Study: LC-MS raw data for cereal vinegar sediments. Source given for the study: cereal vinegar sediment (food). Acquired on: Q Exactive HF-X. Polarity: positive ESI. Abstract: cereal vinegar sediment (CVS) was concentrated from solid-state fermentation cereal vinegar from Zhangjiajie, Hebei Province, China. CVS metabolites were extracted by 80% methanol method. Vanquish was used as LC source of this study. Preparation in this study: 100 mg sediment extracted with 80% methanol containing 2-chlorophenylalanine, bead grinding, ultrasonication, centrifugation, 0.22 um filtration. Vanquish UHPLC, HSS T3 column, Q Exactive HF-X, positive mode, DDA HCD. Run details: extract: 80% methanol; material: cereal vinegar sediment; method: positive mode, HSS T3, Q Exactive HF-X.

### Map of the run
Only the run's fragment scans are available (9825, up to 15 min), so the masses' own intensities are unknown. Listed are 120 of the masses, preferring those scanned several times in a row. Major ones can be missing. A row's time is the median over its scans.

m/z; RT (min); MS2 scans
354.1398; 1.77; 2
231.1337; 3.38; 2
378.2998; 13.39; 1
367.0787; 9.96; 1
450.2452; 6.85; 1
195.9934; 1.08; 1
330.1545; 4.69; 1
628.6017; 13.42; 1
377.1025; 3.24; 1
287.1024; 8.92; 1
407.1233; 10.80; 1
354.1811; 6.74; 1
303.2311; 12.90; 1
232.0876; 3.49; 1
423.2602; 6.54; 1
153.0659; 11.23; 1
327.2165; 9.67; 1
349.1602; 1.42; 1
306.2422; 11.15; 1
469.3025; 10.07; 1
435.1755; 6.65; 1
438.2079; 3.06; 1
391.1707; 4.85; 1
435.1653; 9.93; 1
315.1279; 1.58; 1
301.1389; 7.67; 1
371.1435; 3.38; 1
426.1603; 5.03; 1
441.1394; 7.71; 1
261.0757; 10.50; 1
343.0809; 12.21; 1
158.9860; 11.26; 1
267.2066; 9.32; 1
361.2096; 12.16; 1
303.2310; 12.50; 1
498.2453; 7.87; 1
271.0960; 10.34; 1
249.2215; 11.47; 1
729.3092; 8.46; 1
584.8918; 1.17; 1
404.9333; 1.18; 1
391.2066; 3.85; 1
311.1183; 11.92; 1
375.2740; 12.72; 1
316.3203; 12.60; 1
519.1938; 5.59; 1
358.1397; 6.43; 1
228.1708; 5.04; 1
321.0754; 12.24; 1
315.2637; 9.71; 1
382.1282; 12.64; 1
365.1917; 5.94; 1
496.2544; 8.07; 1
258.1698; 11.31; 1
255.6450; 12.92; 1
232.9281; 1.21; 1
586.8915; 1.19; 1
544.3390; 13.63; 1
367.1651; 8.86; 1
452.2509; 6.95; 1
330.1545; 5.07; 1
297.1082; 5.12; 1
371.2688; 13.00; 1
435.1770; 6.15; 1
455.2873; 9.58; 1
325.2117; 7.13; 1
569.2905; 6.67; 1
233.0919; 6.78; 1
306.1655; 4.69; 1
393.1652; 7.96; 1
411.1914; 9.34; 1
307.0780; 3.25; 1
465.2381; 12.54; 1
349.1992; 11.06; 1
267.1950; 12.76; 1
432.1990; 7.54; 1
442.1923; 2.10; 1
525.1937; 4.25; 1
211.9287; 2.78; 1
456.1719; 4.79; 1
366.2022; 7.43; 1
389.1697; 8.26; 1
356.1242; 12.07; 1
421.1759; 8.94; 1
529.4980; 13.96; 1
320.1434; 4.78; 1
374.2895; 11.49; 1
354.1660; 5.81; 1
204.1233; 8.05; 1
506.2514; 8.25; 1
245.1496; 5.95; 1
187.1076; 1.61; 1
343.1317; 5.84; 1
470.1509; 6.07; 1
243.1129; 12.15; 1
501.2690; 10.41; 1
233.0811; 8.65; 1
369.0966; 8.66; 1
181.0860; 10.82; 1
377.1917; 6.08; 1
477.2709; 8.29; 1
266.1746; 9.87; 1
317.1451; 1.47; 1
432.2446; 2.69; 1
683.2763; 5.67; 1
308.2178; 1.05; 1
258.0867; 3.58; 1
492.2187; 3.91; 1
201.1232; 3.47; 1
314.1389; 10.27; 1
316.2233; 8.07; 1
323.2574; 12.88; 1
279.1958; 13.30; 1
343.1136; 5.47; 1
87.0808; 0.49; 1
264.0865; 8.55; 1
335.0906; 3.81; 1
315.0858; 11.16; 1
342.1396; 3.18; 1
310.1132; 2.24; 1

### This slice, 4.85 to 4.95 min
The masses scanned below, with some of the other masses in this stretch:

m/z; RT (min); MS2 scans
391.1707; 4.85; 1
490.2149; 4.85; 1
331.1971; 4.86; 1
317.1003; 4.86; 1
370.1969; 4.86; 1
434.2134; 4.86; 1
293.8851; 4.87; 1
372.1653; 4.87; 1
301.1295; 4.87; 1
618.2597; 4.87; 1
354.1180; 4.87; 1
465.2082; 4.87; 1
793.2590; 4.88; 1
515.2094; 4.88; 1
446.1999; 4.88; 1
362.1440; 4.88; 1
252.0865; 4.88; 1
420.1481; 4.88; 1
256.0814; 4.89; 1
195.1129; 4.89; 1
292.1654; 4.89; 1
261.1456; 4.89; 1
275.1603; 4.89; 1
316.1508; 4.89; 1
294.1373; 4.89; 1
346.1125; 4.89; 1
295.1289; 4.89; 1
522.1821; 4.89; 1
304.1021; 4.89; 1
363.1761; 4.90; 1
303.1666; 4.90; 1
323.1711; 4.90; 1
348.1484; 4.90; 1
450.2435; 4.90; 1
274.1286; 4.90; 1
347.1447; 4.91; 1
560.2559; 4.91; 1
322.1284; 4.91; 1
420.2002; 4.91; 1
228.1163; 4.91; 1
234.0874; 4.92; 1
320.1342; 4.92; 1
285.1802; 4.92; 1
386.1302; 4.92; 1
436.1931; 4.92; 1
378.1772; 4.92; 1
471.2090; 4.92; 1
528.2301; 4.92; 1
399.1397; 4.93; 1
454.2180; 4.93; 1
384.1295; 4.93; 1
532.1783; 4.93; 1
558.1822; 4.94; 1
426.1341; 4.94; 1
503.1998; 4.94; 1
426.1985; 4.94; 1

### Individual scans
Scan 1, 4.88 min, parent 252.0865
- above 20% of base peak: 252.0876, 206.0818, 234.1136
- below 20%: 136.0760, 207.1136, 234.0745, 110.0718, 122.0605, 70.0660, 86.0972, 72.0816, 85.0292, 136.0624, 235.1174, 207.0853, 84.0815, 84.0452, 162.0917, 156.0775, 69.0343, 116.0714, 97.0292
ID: Best ion formula, uncertain: C12H14NO5+. Confidence 0.84.
Peak formulas, by exact mass: 252.0876 C12H14NO5+ (precursor) | 206.0818 C11H12NO3+ | 136.0760 C8H10NO+ | 122.0605 C7H8NO+ | 85.0292 C4H5O2+ | 72.0816 C4H10N+ | 70.0660 C4H8N+

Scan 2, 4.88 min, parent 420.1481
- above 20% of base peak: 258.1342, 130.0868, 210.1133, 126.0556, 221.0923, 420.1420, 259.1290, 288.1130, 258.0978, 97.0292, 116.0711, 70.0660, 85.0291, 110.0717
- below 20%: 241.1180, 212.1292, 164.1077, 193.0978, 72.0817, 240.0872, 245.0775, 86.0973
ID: By mass alone: 164.1077 C10H14NO+, 130.0868 C6H12NO2+, 126.0556 C6H8NO2+, 116.0711 C5H10NO2+, 110.0717 C5H8N3+, 97.0292 C5H5O2+, 86.0973 C5H12N+, 85.0291 C4H5O2+, 72.0817 C4H10N+, 70.0660 C4H8N+. Commonly read as 110.0717 (histidine immonium), 70.0660 (proline immonium), though other structures fit. No formula scored well. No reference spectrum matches.

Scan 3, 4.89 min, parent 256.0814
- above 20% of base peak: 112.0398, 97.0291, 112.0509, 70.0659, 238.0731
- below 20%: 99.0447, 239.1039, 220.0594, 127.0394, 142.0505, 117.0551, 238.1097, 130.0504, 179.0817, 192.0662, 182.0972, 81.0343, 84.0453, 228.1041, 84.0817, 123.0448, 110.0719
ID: Mass differences fit H2O to 238.0731, C5H7NO3 to 127.0394. By mass alone: 142.0505 C6H8NO3+, 130.0504 C5H8NO3+, 127.0394 C6H7O3+, 123.0448 C7H7O2+, 117.0551 C5H9O3+, 112.0509 C4H6N3O+, 112.0398 C5H6NO2+, 110.0719 C5H8N3+, 99.0447 C5H7O2+, 97.0291 C5H5O2+, 84.0817 C5H10N+, 84.0453 C4H6NO+, 81.0343 C5H5O+, 70.0659 C4H8N+. Commonly read as 70.0659 (proline immonium), though other structures fit. No formula scored well. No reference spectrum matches.

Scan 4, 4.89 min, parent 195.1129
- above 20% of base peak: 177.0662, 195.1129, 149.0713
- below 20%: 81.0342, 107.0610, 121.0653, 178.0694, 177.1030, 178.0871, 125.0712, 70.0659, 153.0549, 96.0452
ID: Likely formula C10H14N2O2 ([M+H]+, ion C10H15N2O2+).

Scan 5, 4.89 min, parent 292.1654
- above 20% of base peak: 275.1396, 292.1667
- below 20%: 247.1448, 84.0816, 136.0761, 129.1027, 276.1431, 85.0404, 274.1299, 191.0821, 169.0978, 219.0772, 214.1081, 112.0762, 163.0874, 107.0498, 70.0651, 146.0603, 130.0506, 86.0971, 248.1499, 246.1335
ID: The ion is C15H22N3O3+. Confidence 0.99. Class: Carboxylic acids and derivatives.
Peak formulas, by exact mass: 292.1667 C15H22N3O3+ (precursor) | 275.1396 C15H19N2O3+ | 247.1448 C14H19N2O2+ | 136.0761 C8H10NO+ | 129.1027 C6H13N2O+ | 85.0404 C3H5N2O+ | 84.0816 C5H10N+

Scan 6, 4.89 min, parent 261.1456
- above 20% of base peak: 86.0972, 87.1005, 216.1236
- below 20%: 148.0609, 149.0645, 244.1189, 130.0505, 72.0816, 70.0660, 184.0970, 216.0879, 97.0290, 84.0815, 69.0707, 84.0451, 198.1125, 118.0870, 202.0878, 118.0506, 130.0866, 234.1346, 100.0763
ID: Likely formula C11H20N2O5 ([M+H]+, ion C11H21N2O5+). Confidence 0.90. Class: Carboxylic acids and derivatives.
Ranked candidates for C11H20N2O5 [M+H]+: Isoleucylglutamate, CCC(C)C(N)C(=O)NC(CCC(=O)O)C(=O)O: 0.16 | Leu-Glu, CC(C)CC(N)C(=O)NC(CCC(=O)O)C(=O)O: 0.08 | other: 0.76
Peak formulas, by exact mass: 244.1189 C11H18NO5+ | 216.1236 C10H18NO4+ | 216.0879 C9H14NO5+ | 184.0970 C9H14NO3+ | 148.0609 C5H10NO4+ | 130.0505 C5H8NO3+ | 97.0290 C5H5O2+ | 86.0972 C5H12N+ | 72.0816 C4H10N+ | 70.0660 C4H8N+

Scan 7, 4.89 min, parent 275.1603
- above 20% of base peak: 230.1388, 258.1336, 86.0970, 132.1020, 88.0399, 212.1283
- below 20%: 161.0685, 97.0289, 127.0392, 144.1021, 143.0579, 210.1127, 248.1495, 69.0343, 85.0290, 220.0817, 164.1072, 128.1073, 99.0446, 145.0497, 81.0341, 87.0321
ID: Mass differences fit CH3NO to 230.1388. By mass alone: 127.0392 C6H7O3+, 97.0289 C5H5O2+, 88.0399 C3H6NO2+, 86.0970 C5H12N+, 85.0290 C4H5O2+, 69.0343 C4H5O+. Commonly read as 86.0970 (leucine or isoleucine immonium), though other structures fit. No formula scored well. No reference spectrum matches.

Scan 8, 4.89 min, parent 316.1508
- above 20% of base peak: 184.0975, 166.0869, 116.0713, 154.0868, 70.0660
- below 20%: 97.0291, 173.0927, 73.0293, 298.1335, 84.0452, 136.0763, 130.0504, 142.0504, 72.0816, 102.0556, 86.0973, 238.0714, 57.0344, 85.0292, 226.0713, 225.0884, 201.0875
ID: Likely formula C13H21N3O6 ([M+H]+, ion C13H22N3O6+). Confidence 0.96.
Peak formulas, by exact mass: 238.0714 C11H12NO5+ | 226.0713 C10H12NO5+ | 225.0884 C10H13N2O4+ | 201.0875 C8H13N2O4+ | 184.0975 C9H14NO3+ | 173.0927 C7H13N2O3+ | 166.0869 C9H12NO2+ | 154.0868 C8H12NO2+ | 142.0504 C6H8NO3+ | 136.0763 C8H10NO+ | 130.0504 C5H8NO3+ | 116.0713 C5H10NO2+ | 102.0556 C4H8NO2+ | 97.0291 C5H5O2+ | 86.0973 C5H12N+ | 85.0292 C4H5O2+ | 84.0452 C4H6NO+ | 73.0293 C3H5O2+ | 72.0816 C4H10N+ | 70.0660 C4H8N+ | 57.0344 C3H5O+

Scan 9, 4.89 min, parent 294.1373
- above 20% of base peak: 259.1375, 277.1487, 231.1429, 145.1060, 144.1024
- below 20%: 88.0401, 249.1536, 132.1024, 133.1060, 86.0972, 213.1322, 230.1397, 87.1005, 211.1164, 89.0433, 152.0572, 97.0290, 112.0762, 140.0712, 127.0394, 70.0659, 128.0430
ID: By mass alone: 144.1024 C7H14NO2+, 132.1024 C6H14NO2+, 88.0401 C3H6NO2+, 86.0972 C5H12N+. No formula scored well. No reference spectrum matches.

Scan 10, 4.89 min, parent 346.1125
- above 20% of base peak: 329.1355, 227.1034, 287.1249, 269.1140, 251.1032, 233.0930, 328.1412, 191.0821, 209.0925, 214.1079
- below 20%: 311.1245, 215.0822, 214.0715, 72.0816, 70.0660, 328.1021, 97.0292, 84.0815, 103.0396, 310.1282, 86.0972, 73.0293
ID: Reads as calcium adduct ion (CaC9H23N4O6Na+). Confidence 0.54.

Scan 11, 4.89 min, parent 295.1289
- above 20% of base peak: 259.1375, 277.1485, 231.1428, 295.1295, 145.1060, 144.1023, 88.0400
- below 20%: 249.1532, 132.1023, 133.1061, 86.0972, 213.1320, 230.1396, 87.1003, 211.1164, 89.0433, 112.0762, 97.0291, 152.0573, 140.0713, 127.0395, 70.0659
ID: By mass alone: 144.1023 C7H14NO2+, 132.1023 C6H14NO2+, 88.0400 C3H6NO2+, 86.0972 C5H12N+. No formula scored well. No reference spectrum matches.

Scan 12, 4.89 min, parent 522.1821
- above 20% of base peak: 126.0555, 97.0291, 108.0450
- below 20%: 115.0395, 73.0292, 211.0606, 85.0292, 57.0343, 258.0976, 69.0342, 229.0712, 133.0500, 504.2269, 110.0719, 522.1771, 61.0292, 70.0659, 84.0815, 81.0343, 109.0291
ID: Best ion formula, uncertain: C21H32NO14+. Confidence 0.64.
Peak formulas, by exact mass: 258.0976 C11H16NO6+ | 211.0606 C10H11O5+ | 126.0555 C6H8NO2+ | 115.0395 C5H7O3+ | 108.0450 C6H6NO+ | 97.0291 C5H5O2+ | 85.0292 C4H5O2+ | 73.0292 C3H5O2+ | 57.0343 C3H5O+

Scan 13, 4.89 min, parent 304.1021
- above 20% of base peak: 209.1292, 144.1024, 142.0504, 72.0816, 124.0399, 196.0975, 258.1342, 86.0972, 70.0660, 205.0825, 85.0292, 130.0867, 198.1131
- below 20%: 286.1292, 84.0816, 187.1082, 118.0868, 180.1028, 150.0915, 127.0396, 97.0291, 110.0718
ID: Likely formula C12H17NO8 ([M+H]+, ion C12H18NO8+). Confidence 0.84.
Peak formulas, by exact mass: 198.1131 C10H16NO3+ | 196.0975 C10H14NO3+ | 180.1028 C10H14NO2+ | 150.0915 C9H12NO+ | 144.1024 C7H14NO2+ | 142.0504 C6H8NO3+ | 130.0867 C6H12NO2+ | 127.0396 C6H7O3+ | 124.0399 C6H6NO2+ | 118.0868 C5H12NO2+ | 97.0291 C5H5O2+ | 86.0972 C5H12N+ | 85.0292 C4H5O2+ | 84.0816 C5H10N+ | 72.0816 C4H10N+ | 70.0660 C4H8N+

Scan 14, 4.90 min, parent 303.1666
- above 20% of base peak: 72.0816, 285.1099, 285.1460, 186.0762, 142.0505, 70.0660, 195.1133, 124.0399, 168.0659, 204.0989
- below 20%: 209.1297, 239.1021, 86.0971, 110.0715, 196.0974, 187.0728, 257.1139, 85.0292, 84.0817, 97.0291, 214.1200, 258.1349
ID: By mass alone: 142.0505 C6H8NO3+, 124.0399 C6H6NO2+, 110.0715 C5H8N3+, 97.0291 C5H5O2+, 86.0971 C5H12N+, 85.0292 C4H5O2+, 84.0817 C5H10N+, 72.0816 C4H10N+, 70.0660 C4H8N+. Commonly read as 110.0715 (histidine immonium), 86.0971 (leucine or isoleucine immonium), 70.0660 (proline immonium), though other structures fit. No formula scored well. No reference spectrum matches.

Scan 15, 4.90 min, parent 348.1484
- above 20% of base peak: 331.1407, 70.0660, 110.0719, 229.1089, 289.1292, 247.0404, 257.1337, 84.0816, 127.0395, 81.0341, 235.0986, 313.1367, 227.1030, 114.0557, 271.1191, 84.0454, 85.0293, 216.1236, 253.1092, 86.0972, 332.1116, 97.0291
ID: Likely formula C14H22N2O8 ([M+H]+, ion C14H23N2O8+). Confidence 0.91. Class: Diazines. The selected precursor is its M+1 isotope peak.

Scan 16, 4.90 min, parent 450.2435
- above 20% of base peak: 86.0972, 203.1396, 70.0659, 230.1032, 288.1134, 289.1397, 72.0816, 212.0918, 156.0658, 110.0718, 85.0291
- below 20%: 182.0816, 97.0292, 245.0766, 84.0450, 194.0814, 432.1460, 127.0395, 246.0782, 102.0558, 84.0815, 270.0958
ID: By mass alone: 127.0395 C6H7O3+, 110.0718 C5H8N3+, 102.0558 C4H8NO2+, 97.0292 C5H5O2+, 86.0972 C5H12N+, 85.0291 C4H5O2+, 84.0815 C5H10N+, 84.0450 C4H6NO+, 72.0816 C4H10N+, 70.0659 C4H8N+. Commonly read as 110.0718 (histidine immonium), 86.0972 (leucine or isoleucine immonium), 84.0450 (glutamate or glutamine fragment), though other structures fit. No formula scored well. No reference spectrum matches.

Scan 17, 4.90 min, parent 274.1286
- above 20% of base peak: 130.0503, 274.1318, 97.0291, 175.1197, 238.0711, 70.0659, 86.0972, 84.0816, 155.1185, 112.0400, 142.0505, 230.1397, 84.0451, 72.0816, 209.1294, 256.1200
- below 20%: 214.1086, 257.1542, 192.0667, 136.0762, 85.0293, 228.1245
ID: Mass differences fit H2O to 256.1200, CO2 to 230.1397, CH2O2 to 228.1245, C2H4O2 to 214.1086. By mass alone: 155.1185 C8H15N2O+, 142.0505 C6H8NO3+, 136.0762 C8H10NO+, 130.0503 C5H8NO3+, 112.0400 C5H6NO2+, 97.0291 C5H5O2+, 86.0972 C5H12N+, 85.0293 C4H5O2+, 84.0816 C5H10N+, 84.0451 C4H6NO+, 72.0816 C4H10N+, 70.0659 C4H8N+. Commonly read as 136.0762 (tyrosine immonium), 86.0972 (leucine or isoleucine immonium), 84.0816 (lysine or pipecolate immonium), though other structures fit. No formula scored well. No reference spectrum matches.

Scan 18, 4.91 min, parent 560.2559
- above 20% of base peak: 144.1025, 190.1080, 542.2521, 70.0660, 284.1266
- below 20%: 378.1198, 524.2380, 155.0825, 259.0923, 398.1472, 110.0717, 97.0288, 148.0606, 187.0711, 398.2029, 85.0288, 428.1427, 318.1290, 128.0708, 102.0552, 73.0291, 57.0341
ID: Mass differences fit 2 H2O to 524.2380. By mass alone: 155.0825 C7H11N2O2+, 144.1025 C7H14NO2+, 110.0717 C5H8N3+, 102.0552 C4H8NO2+, 97.0288 C5H5O2+, 85.0288 C4H5O2+, 73.0291 C3H5O2+, 70.0660 C4H8N+, 57.0341 C3H5O+. Commonly read as 70.0660 (proline immonium), though other structures fit. No formula scored well. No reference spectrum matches.

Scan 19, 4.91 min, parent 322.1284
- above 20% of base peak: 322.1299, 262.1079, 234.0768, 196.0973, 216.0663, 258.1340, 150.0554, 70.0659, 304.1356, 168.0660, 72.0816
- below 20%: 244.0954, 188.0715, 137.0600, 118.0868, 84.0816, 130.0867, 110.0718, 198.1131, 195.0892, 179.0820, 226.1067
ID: The ion is C16H20NO6+. Confidence 0.95.
Peak formulas, by exact mass: 322.1299 C16H20NO6+ (precursor) | 262.1079 C14H16NO4+ | 244.0954 C11H16O6+• | 234.0768 C12H12NO4+ | 216.0663 C12H10NO3+ | 198.1131 C10H16NO3+ | 196.0973 C10H14NO3+ | 195.0892 C10H13NO3+• | 188.0715 C11H10NO2+ | 168.0660 C8H10NO3+ | 150.0554 C8H8NO2+ | 137.0600 C8H9O2+ | 130.0867 C6H12NO2+ | 118.0868 C5H12NO2+ | 84.0816 C5H10N+ | 72.0816 C4H10N+ | 70.0659 C4H8N+

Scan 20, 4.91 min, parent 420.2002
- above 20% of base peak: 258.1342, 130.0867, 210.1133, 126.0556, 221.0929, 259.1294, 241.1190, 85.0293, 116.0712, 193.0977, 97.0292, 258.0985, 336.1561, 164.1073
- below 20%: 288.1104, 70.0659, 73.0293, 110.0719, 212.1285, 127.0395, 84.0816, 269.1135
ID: By mass alone: 130.0867 C6H12NO2+, 127.0395 C6H7O3+, 126.0556 C6H8NO2+, 116.0712 C5H10NO2+, 110.0719 C5H8N3+, 97.0292 C5H5O2+, 85.0293 C4H5O2+, 84.0816 C5H10N+, 73.0293 C3H5O2+, 70.0659 C4H8N+. Commonly read as 110.0719 (histidine immonium), 70.0659 (proline immonium), though other structures fit. No formula scored well. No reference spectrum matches.

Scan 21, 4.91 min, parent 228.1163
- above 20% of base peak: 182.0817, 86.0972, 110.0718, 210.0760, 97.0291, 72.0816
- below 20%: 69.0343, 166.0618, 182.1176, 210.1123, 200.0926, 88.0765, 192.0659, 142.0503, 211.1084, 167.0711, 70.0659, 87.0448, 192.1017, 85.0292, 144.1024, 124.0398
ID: By mass alone: 110.0718 C5H8N3+, 88.0765 C4H10NO+, 86.0972 C5H12N+, 72.0816 C4H10N+, 70.0659 C4H8N+, 69.0343 C4H5O+. Commonly read as 110.0718 (histidine immonium), 86.0972 (leucine or isoleucine immonium), though other structures fit. No formula scored well. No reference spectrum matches.

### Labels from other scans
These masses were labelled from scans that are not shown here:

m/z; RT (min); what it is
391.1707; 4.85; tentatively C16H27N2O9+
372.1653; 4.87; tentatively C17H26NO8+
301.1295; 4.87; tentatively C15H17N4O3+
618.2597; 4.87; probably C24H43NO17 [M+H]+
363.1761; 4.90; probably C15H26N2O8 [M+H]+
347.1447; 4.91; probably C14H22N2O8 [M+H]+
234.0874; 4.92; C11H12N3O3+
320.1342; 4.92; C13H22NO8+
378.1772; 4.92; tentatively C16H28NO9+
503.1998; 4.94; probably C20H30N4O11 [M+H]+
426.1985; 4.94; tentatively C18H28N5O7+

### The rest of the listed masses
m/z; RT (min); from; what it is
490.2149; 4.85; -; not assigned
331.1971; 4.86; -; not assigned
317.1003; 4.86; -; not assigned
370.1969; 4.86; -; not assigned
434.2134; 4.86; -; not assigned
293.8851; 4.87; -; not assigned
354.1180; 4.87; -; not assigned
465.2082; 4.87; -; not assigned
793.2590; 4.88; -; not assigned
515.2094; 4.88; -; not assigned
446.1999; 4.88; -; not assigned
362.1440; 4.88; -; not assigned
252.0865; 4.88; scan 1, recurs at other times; tentatively C12H14NO5+ (perhaps background, or a peak's tail)
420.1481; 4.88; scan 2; not assigned
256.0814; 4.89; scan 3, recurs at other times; not assigned (perhaps background, or a peak's tail)
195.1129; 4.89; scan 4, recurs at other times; probably C10H14N2O2 [M+H]+ (perhaps background, or a peak's tail)
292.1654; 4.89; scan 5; C15H22N3O3+
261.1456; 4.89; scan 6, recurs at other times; probably C11H20N2O5 [M+H]+ (perhaps background, or a peak's tail)
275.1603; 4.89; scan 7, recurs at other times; not assigned (perhaps background, or a peak's tail)
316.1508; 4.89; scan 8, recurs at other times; probably C13H21N3O6 [M+H]+ (perhaps background, or a peak's tail)
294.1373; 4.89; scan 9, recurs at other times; not assigned (perhaps background, or a peak's tail)
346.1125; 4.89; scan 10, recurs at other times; probably a calcium adduct ion (perhaps background, or a peak's tail)
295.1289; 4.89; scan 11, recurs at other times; not assigned (perhaps background, or a peak's tail)
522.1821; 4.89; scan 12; tentatively C21H32NO14+
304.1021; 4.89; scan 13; probably C12H17NO8 [M+H]+
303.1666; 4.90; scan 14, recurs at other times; not assigned (perhaps background, or a peak's tail)
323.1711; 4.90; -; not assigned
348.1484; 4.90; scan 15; perhaps an isotope peak of C14H23N2O8+
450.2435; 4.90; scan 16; not assigned
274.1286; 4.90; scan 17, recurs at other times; not assigned (perhaps background, or a peak's tail)
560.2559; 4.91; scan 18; not assigned
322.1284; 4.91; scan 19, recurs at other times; C16H20NO6+ (perhaps background, or a peak's tail)
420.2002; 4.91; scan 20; not assigned
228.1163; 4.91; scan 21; not assigned
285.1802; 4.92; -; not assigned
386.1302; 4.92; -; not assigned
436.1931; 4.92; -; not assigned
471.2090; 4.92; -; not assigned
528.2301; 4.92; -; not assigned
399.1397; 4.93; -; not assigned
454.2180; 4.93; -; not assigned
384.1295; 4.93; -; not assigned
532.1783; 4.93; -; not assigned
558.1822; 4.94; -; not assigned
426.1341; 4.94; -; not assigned